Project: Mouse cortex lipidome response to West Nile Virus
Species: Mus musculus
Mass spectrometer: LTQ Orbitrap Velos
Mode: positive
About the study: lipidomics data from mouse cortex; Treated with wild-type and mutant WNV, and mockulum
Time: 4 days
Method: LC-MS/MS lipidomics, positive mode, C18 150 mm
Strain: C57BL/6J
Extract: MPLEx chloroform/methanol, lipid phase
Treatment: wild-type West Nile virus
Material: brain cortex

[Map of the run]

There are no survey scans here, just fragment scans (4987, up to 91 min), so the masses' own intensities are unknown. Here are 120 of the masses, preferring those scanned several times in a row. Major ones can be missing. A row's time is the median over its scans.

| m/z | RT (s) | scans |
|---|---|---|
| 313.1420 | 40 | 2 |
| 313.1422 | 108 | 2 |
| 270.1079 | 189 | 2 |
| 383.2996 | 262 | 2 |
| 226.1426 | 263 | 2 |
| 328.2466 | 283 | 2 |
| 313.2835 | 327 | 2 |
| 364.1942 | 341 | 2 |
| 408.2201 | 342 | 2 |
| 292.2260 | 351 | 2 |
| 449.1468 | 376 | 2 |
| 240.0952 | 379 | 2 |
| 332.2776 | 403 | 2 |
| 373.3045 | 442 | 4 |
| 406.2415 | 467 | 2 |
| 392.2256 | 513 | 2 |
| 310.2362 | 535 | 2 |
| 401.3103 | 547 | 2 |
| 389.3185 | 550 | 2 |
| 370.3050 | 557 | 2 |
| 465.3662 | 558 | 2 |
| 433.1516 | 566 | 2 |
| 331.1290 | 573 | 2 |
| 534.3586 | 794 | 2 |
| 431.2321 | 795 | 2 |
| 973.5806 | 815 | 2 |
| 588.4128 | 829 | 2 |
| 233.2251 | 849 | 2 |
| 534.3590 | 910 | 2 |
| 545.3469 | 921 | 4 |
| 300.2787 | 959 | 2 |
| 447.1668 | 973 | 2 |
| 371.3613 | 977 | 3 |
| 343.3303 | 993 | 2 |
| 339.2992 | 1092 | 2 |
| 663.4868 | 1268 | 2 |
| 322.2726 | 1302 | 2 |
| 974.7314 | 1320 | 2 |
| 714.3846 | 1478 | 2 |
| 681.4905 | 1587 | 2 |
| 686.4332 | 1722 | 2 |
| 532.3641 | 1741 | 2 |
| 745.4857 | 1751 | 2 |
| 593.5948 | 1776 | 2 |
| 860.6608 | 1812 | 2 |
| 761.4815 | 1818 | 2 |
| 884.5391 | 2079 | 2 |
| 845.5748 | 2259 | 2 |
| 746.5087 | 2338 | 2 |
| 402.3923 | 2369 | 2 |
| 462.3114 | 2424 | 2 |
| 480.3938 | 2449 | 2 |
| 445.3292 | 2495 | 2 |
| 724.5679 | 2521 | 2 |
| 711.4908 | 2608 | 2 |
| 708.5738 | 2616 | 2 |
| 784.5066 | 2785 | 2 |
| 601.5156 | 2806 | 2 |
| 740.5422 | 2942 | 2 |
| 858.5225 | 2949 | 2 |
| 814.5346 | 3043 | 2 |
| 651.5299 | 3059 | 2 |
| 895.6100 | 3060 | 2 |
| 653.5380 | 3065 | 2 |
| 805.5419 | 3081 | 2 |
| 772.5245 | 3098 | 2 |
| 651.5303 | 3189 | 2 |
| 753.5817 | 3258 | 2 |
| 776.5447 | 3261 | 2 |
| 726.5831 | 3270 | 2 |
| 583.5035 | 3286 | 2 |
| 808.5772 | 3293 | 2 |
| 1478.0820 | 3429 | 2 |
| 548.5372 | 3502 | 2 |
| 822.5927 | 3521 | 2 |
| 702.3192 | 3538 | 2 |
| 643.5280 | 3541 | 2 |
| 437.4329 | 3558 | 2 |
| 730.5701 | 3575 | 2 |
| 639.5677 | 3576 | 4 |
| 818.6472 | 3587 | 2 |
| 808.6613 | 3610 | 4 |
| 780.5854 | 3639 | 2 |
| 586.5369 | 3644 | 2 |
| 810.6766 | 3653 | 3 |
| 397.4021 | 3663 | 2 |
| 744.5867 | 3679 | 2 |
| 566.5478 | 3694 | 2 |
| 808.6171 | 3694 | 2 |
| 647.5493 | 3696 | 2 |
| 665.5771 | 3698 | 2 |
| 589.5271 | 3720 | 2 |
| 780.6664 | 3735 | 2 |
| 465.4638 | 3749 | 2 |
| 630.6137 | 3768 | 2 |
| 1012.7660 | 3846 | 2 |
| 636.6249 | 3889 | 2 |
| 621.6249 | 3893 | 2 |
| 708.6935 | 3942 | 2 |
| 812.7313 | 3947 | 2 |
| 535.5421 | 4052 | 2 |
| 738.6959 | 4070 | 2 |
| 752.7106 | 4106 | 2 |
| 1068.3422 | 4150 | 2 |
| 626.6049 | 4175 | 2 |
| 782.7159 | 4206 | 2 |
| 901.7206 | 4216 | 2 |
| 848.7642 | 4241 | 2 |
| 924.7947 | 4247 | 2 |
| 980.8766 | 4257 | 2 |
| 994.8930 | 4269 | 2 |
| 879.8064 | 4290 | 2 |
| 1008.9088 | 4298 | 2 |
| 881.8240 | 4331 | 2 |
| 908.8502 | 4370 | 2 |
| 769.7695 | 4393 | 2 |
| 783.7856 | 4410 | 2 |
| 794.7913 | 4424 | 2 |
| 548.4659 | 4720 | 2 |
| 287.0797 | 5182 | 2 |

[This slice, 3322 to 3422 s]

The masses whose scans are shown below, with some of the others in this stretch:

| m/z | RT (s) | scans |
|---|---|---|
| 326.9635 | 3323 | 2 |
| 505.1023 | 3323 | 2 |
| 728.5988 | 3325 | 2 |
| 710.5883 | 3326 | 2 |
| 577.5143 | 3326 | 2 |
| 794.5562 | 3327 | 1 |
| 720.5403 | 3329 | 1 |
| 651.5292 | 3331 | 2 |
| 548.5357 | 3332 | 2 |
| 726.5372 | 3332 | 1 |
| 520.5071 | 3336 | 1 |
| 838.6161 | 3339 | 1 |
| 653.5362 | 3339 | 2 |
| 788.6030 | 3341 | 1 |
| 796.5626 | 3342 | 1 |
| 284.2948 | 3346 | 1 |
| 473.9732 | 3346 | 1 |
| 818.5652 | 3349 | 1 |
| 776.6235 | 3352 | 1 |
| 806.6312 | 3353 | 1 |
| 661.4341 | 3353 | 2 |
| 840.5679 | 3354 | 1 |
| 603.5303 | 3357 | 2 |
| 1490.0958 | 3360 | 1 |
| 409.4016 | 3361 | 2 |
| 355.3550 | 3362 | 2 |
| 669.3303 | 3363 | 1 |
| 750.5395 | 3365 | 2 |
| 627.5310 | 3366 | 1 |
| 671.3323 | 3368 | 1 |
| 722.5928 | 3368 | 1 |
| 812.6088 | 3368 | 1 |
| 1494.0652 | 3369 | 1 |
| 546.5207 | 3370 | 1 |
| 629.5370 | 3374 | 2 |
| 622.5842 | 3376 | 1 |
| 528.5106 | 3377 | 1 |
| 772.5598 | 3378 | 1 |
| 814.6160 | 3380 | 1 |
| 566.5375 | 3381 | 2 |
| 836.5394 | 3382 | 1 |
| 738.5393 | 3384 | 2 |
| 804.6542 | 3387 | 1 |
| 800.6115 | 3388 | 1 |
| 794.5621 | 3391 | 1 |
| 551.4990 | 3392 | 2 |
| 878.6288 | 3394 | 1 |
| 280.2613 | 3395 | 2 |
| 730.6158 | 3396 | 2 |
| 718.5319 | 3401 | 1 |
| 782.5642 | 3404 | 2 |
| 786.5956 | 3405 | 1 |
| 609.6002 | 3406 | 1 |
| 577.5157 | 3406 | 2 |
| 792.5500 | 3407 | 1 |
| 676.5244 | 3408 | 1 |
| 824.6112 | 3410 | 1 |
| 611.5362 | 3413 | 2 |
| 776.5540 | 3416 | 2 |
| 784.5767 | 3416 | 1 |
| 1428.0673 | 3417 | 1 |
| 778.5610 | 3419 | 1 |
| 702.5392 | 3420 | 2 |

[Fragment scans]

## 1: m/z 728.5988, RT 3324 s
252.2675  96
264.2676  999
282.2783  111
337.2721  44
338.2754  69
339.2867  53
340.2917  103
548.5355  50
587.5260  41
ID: Level 3: HexCer 18:1;O2/18:0 | C42H81NO8 | [M+H]+.
Peak assignments: 337.2721 C21H37O3+ | 282.2783 C18H36NO+ | 264.2676 C18H34N+ | 252.2675 C17H34N+

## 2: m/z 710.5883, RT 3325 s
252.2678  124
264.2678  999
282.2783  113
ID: Ion C42H80NO7+, likely [M+H-H2O]+ of C42H81NO8; structure open.
Peak assignments: 282.2783 C18H36NO+ | 264.2678 C18H34N+ | 252.2678 C17H34N+

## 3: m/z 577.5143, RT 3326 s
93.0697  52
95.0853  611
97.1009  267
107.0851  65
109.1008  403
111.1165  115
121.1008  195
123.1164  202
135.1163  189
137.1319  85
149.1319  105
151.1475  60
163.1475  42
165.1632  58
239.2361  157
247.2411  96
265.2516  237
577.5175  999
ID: The ion is C37H69O4+.
Peak assignments: 577.5175 C37H69O4+ (precursor) | 265.2516 C18H33O+ | 247.2411 C18H31+ | 239.2361 C16H31O+ | 165.1632 C12H21+ | 163.1475 C12H19+ | 151.1475 C11H19+ | 149.1319 C11H17+ | 137.1319 C10H17+ | 135.1163 C10H15+ | 123.1164 C9H15+ | 121.1008 C9H13+ | 111.1165 C8H15+ | 109.1008 C8H13+ | 107.0851 C8H11+ | 97.1009 C7H13+ | 95.0853 C7H11+ | 93.0697 C7H9+

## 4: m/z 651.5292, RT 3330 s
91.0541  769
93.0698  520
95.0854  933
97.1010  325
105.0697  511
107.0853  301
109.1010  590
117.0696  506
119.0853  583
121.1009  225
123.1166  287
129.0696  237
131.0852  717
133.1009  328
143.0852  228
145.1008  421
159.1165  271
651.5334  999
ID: Ion C43H71O4+, likely [M+H-H2O]+ of C43H72O5; structure open. Class: Glycerolipids.
Peak assignments: 651.5334 C43H71O4+ (precursor) | 159.1165 C12H15+ | 145.1008 C11H13+ | 143.0852 C11H11+ | 133.1009 C10H13+ | 131.0852 C10H11+ | 129.0696 C10H9+ | 123.1166 C9H15+ | 121.1009 C9H13+ | 119.0853 C9H11+ | 117.0696 C9H9+ | 109.1010 C8H13+ | 107.0853 C8H11+ | 105.0697 C8H9+ | 97.1010 C7H13+ | 95.0854 C7H11+ | 93.0698 C7H9+ | 91.0541 C7H7+

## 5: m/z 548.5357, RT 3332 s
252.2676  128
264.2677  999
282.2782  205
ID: ceramide; Cer 18:1;O2/18:0; C36H71NO3; [M+H-H2O]+.
Peak assignments: 282.2782 C18H36NO+ | 264.2677 C18H34N+ | 252.2676 C17H34N+

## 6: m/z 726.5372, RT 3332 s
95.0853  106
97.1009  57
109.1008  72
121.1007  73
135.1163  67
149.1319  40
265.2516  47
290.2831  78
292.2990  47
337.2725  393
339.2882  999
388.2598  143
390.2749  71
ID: Ion C41H77NO7P+, likely [M+H]+ of C41H76NO7P; structure open.
Peak assignments: 390.2749 C20H41NO4P+ | 388.2598 C20H39NO4P+ | 339.2882 C21H39O3+ | 337.2725 C21H37O3+ | 292.2990 C20H38N+ | 290.2831 C20H36N+ | 265.2516 C18H33O+ | 149.1319 C11H17+ | 135.1163 C10H15+ | 121.1007 C9H13+ | 109.1008 C8H13+ | 97.1009 C7H13+ | 95.0853 C7H11+

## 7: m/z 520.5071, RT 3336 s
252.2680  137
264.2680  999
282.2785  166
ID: The fragments point to ceramide: Cer 18:1;O2/16:0, C34H67NO3, [M+H-H2O]+. Double-bond positions are not determined.
Peak assignments: 282.2785 C18H36NO+ | 264.2680 C18H34N+ | 252.2680 C17H34N+

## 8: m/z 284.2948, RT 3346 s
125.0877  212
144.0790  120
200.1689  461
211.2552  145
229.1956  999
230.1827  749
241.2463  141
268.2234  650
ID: Best ion formula, uncertain: C18H38NO+. This scan alone may not settle the call. Some main peaks are unassigned, so the spectrum may be mixed.

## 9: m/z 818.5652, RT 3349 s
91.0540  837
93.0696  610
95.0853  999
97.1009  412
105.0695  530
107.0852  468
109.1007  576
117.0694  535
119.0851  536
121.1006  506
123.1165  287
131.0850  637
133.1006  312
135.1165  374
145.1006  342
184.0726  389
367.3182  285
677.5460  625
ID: The ion is C47H81NO8P+. Class: Glycerophospholipids.
Peak assignments: 367.3182 C23H43O3+ | 184.0726 C5H15NO4P+ | 145.1006 C11H13+ | 135.1165 C10H15+ | 133.1006 C10H13+ | 131.0850 C10H11+ | 123.1165 C9H15+ | 121.1006 C9H13+ | 119.0851 C9H11+ | 117.0694 C9H9+ | 109.1007 C8H13+ | 107.0852 C8H11+ | 105.0695 C8H9+ | 97.1009 C7H13+ | 95.0853 C7H11+ | 93.0696 C7H9+ | 91.0540 C7H7+

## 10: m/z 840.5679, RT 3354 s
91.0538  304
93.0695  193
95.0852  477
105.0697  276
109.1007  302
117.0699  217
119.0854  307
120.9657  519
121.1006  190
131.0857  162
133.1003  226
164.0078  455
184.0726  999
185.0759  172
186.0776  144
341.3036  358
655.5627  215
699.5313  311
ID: Ion C46H83NO10P+, likely [M+H]+ of C46H82NO10P; structure open.
Peak assignments: 699.5313 C40H76O7P+ | 655.5627 C43H75O4+ | 341.3036 C21H41O3+ | 184.0726 C5H15NO4P+ | 133.1003 C10H13+ | 131.0857 C10H11+ | 121.1006 C9H13+ | 119.0854 C9H11+ | 117.0699 C9H9+ | 109.1007 C8H13+ | 105.0697 C8H9+ | 95.0852 C7H11+ | 93.0695 C7H9+ | 91.0538 C7H7+

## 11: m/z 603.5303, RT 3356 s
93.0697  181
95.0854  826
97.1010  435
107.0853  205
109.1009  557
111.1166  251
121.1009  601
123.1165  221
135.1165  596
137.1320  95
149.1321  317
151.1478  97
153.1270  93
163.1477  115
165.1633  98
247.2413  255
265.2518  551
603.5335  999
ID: The ion is C39H71O4+. Class: Glycerolipids.
Peak assignments: 603.5335 C39H71O4+ (precursor) | 265.2518 C18H33O+ | 247.2413 C18H31+ | 165.1633 C12H21+ | 163.1477 C12H19+ | 153.1270 C10H17O+ | 151.1478 C11H19+ | 149.1321 C11H17+ | 137.1320 C10H17+ | 135.1165 C10H15+ | 123.1165 C9H15+ | 121.1009 C9H13+ | 111.1166 C8H15+ | 109.1009 C8H13+ | 107.0853 C8H11+ | 97.1010 C7H13+ | 95.0854 C7H11+ | 93.0697 C7H9+

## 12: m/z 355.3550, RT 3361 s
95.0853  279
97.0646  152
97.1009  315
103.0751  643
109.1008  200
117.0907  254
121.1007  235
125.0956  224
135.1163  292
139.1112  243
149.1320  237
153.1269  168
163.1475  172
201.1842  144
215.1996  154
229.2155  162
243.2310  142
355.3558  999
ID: The ion is C23H47O2+. Class: Fatty Acyls.
Peak assignments: 355.3558 C23H47O2+ (precursor) | 243.2310 C15H31O2+ | 229.2155 C14H29O2+ | 215.1996 C13H27O2+ | 201.1842 C12H25O2+ | 163.1475 C12H19+ | 153.1269 C10H17O+ | 149.1320 C11H17+ | 139.1112 C9H15O+ | 135.1163 C10H15+ | 125.0956 C8H13O+ | 121.1007 C9H13+ | 117.0907 C6H13O2+ | 109.1008 C8H13+ | 103.0751 C5H11O2+ | 97.1009 C7H13+ | 97.0646 C6H9O+ | 95.0853 C7H11+

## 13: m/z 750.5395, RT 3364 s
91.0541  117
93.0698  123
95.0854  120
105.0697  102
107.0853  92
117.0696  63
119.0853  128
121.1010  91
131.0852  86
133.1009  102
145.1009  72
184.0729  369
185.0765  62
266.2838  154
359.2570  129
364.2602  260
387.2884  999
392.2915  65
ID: The ion is C43H77NO7P+.
Peak assignments: 392.2915 C20H43NO4P+ | 387.2884 C25H39O3+ | 364.2602 C18H39NO4P+ | 359.2570 C23H35O3+ | 266.2838 C18H36N+ | 184.0729 C5H15NO4P+ | 145.1009 C11H13+ | 133.1009 C10H13+ | 131.0852 C10H11+ | 121.1010 C9H13+ | 119.0853 C9H11+ | 117.0696 C9H9+ | 107.0853 C8H11+ | 105.0697 C8H9+ | 95.0854 C7H11+ | 93.0698 C7H9+ | 91.0541 C7H7+

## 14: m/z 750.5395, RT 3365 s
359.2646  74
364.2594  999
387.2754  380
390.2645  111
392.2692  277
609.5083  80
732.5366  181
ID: The ion is C43H77NO7P+.
Peak assignments: 390.2645 C23H36NO4+ | 387.2754 C24H37NO3+• | 364.2594 C18H39NO4P+

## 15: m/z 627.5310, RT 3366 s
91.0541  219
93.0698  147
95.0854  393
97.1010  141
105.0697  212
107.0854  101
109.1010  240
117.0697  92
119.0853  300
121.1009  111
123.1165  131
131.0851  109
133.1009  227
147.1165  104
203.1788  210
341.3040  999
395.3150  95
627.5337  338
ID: Ion C41H71O4+, likely [M+H-H2O]+ of C41H72O5; structure open.
Peak assignments: 627.5337 C41H71O4+ (precursor) | 395.3150 C24H43O4+ | 341.3040 C21H41O3+ | 203.1788 C15H23+ | 147.1165 C11H15+ | 133.1009 C10H13+ | 131.0851 C10H11+ | 123.1165 C9H15+ | 121.1009 C9H13+ | 119.0853 C9H11+ | 117.0697 C9H9+ | 109.1010 C8H13+ | 107.0854 C8H11+ | 105.0697 C8H9+ | 97.1010 C7H13+ | 95.0854 C7H11+ | 93.0698 C7H9+ | 91.0541 C7H7+

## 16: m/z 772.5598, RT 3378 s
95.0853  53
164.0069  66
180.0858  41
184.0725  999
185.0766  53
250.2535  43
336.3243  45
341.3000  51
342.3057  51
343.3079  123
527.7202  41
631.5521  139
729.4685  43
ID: Best ion formula, uncertain: C46H79NO6P+.
Peak assignments: 336.3243 C22H42NO+ | 184.0725 C5H15NO4P+ | 95.0853 C7H11+

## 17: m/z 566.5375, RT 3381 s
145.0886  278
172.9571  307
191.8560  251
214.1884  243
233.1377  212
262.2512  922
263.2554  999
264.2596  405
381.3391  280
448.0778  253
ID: Best ion formula, uncertain: C36H70NO3+. What was isolated is the M+2 isotope of that ion.

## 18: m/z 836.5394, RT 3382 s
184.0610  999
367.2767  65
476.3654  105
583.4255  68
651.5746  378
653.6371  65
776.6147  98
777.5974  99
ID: Best ion formula, uncertain: C46H79NO10P+. This scan alone may not settle the call.

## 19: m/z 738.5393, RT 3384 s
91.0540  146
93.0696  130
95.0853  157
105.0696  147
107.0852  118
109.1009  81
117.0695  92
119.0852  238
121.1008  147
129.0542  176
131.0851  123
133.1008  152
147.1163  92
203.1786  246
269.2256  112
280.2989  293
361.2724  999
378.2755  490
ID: The ion is C42H77NO7P+.
Peak assignments: 378.2755 C19H41NO4P+ | 361.2724 C23H37O3+ | 280.2989 C19H38N+ | 269.2256 C20H29+ | 203.1786 C15H23+ | 147.1163 C11H15+ | 133.1008 C10H13+ | 131.0851 C10H11+ | 129.0542 C6H9O3+ | 121.1008 C9H13+ | 119.0852 C9H11+ | 117.0695 C9H9+ | 109.1009 C8H13+ | 107.0852 C8H11+ | 105.0696 C8H9+ | 95.0853 C7H11+ | 93.0696 C7H9+ | 91.0540 C7H7+

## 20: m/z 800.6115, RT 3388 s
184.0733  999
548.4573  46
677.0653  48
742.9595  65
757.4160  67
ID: The ion is C45H87NO8P+.
Peak assignments: 184.0733 C5H15NO4P+

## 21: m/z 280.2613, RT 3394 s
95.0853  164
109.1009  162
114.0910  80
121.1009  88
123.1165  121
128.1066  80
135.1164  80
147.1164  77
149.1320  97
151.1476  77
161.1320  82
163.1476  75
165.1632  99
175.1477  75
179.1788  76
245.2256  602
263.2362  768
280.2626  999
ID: Likely the lipid FA 18:2 amide (C18H33NO, [M+H]+).
Peak assignments: 280.2626 C18H34NO+ (precursor) | 263.2362 C18H31O+ | 245.2256 C18H29+ | 179.1788 C13H23+ | 165.1632 C12H21+ | 163.1476 C12H19+ | 151.1476 C11H19+ | 149.1320 C11H17+ | 147.1164 C11H15+ | 135.1164 C10H15+ | 128.1066 C7H14NO+ | 123.1165 C9H15+ | 121.1009 C9H13+ | 114.0910 C6H12NO+ | 109.1009 C8H13+ | 95.0853 C7H11+

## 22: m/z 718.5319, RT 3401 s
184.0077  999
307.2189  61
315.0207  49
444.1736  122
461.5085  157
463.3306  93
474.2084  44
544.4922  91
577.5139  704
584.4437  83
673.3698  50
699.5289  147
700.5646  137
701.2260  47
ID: phosphatidylethanolamine; PE 34:1; C39H76NO8P; [M+H]+. Sum composition; the individual chains are not resolved.
Peak assignments: 584.4437 C33H63NO5P+ | 544.4922 C32H66NO5+ | 461.5085 C33H65+

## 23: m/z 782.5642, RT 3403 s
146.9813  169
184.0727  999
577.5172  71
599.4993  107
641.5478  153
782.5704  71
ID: The ion is C42H82NNaO8P+. Class: Glycerophospholipids.
Peak assignments: 782.5704 C42H82NNaO8P+ (precursor) | 641.5478 C40H74NaO4+ | 146.9813 C2H5NaO4P+

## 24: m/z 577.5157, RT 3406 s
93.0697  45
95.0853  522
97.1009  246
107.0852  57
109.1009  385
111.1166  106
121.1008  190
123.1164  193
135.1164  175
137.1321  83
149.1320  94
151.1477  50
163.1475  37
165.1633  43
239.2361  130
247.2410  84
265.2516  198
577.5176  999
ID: The ion is C37H69O4+. Class: Glycerolipids.
Peak assignments: 577.5176 C37H69O4+ (precursor) | 265.2516 C18H33O+ | 247.2410 C18H31+ | 239.2361 C16H31O+ | 165.1633 C12H21+ | 163.1475 C12H19+ | 151.1477 C11H19+ | 149.1320 C11H17+ | 137.1321 C10H17+ | 135.1164 C10H15+ | 123.1164 C9H15+ | 121.1008 C9H13+ | 111.1166 C8H15+ | 109.1009 C8H13+ | 107.0852 C8H11+ | 97.1009 C7H13+ | 95.0853 C7H11+ | 93.0697 C7H9+

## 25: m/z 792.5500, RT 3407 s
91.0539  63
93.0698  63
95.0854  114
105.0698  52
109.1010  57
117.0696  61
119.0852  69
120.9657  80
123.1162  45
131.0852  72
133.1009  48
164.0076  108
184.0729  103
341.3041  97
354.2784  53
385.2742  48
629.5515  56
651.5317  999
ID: The ion is C45H79NO8P+. Class: Glycerophospholipids.
Peak assignments: 651.5317 C43H71O4+ | 385.2742 C25H37O3+ | 354.2784 C24H36NO+ | 341.3041 C21H41O3+ | 184.0729 C5H15NO4P+ | 133.1009 C10H13+ | 131.0852 C10H11+ | 123.1162 C9H15+ | 119.0852 C9H11+ | 117.0696 C9H9+ | 109.1010 C8H13+ | 105.0698 C8H9+ | 95.0854 C7H11+ | 93.0698 C7H9+ | 91.0539 C7H7+

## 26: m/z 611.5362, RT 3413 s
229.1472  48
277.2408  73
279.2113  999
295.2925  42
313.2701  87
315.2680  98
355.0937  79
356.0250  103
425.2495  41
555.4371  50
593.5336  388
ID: Best ion formula, uncertain: C41H71O3+.
Peak assignments: 315.2680 C22H35O+ | 279.2113 C21H27+

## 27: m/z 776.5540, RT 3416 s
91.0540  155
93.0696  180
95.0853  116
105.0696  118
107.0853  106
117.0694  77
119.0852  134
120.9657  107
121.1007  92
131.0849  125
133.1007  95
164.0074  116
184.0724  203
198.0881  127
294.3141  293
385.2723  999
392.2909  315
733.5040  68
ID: The ion is C45H79NO7P+.
Peak assignments: 392.2909 C20H43NO4P+ | 385.2723 C25H37O3+ | 294.3141 C20H40N+ | 198.0881 C6H17NO4P+ | 184.0724 C5H15NO4P+ | 133.1007 C10H13+ | 131.0849 C10H11+ | 121.1007 C9H13+ | 119.0852 C9H11+ | 117.0694 C9H9+ | 107.0853 C8H11+ | 105.0696 C8H9+ | 95.0853 C7H11+ | 93.0696 C7H9+ | 91.0540 C7H7+

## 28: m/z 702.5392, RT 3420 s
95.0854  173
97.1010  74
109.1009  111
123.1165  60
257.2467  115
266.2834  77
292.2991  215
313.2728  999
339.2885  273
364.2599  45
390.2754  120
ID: The ion is C39H77NO7P+.
Peak assignments: 390.2754 C20H41NO4P+ | 364.2599 C18H39NO4P+ | 339.2885 C21H39O3+ | 313.2728 C19H37O3+ | 292.2991 C20H38N+ | 266.2834 C18H36N+ | 257.2467 C16H33O2+ | 123.1165 C9H15+ | 109.1009 C8H13+ | 97.1010 C7H13+ | 95.0854 C7H11+

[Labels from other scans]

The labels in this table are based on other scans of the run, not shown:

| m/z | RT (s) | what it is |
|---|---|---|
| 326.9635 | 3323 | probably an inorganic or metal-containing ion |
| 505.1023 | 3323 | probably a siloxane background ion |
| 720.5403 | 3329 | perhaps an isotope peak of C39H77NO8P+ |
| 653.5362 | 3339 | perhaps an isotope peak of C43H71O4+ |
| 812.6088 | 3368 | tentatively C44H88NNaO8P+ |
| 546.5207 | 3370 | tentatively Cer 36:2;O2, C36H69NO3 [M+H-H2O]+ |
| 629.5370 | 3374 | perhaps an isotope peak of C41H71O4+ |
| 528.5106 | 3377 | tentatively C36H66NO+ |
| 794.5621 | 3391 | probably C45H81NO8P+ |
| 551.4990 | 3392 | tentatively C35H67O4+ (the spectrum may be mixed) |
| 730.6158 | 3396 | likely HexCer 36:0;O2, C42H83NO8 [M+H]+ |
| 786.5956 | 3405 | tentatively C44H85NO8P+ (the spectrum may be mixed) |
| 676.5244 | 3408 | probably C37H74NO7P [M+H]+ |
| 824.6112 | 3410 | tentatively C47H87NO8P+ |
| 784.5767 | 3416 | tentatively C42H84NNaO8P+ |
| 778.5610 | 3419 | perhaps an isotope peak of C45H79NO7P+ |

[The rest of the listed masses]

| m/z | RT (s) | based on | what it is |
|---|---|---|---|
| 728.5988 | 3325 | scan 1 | HexCer 18:1;O2/18:0, C42H81NO8 [M+H]+ |
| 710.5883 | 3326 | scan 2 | probably C42H81NO8 [M+H-H2O]+ |
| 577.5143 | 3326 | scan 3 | C37H69O4+ |
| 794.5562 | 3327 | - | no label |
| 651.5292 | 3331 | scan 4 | probably C43H72O5 [M+H-H2O]+ |
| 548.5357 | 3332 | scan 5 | Cer 18:1;O2/18:0, C36H71NO3 [M+H-H2O]+ |
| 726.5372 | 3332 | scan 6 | probably C41H76NO7P [M+H]+ |
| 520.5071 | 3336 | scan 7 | Cer 18:1;O2/16:0, C34H67NO3 [M+H-H2O]+ |
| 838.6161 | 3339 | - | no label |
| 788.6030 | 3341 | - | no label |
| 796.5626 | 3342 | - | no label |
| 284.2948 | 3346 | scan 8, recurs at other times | tentatively C18H38NO+ (the spectrum may be mixed) (perhaps background, or a peak's tail) |
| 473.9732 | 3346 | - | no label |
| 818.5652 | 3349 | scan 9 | C47H81NO8P+ |
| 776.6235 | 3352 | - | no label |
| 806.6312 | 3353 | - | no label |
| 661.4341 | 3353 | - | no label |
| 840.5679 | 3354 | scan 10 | probably C46H82NO10P [M+H]+ |
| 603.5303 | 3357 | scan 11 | C39H71O4+ |
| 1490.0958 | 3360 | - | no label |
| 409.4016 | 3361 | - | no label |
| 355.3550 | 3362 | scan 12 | C23H47O2+ |
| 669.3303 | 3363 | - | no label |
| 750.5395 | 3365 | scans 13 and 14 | C43H77NO7P+ |
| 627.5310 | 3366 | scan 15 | probably C41H72O5 [M+H-H2O]+ |
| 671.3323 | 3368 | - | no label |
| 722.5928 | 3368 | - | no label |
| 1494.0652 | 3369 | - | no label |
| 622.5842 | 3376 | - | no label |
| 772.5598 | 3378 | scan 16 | tentatively C46H79NO6P+ |
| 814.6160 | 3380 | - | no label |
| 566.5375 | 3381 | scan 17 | perhaps an isotope peak of C36H70NO3+ |
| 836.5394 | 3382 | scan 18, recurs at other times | tentatively C46H79NO10P+ (perhaps background, or a peak's tail) |
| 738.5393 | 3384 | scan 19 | C42H77NO7P+ |
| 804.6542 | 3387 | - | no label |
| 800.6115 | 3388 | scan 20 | C45H87NO8P+ |
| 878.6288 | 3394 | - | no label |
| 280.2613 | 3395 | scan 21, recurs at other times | likely FA 18:2 amide, C18H33NO [M+H]+ (perhaps background, or a peak's tail) |
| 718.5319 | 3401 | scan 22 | PE 34:1, C39H76NO8P [M+H]+ |
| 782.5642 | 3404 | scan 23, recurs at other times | C42H82NNaO8P+ (perhaps background, or a peak's tail) |
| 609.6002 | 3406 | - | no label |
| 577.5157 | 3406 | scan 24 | C37H69O4+ |
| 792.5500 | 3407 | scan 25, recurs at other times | C45H79NO8P+ (perhaps background, or a peak's tail) |
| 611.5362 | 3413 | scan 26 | tentatively C41H71O3+ |
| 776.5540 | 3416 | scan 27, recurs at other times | C45H79NO7P+ (perhaps background, or a peak's tail) |
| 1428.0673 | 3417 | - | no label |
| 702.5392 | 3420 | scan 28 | C39H77NO7P+ |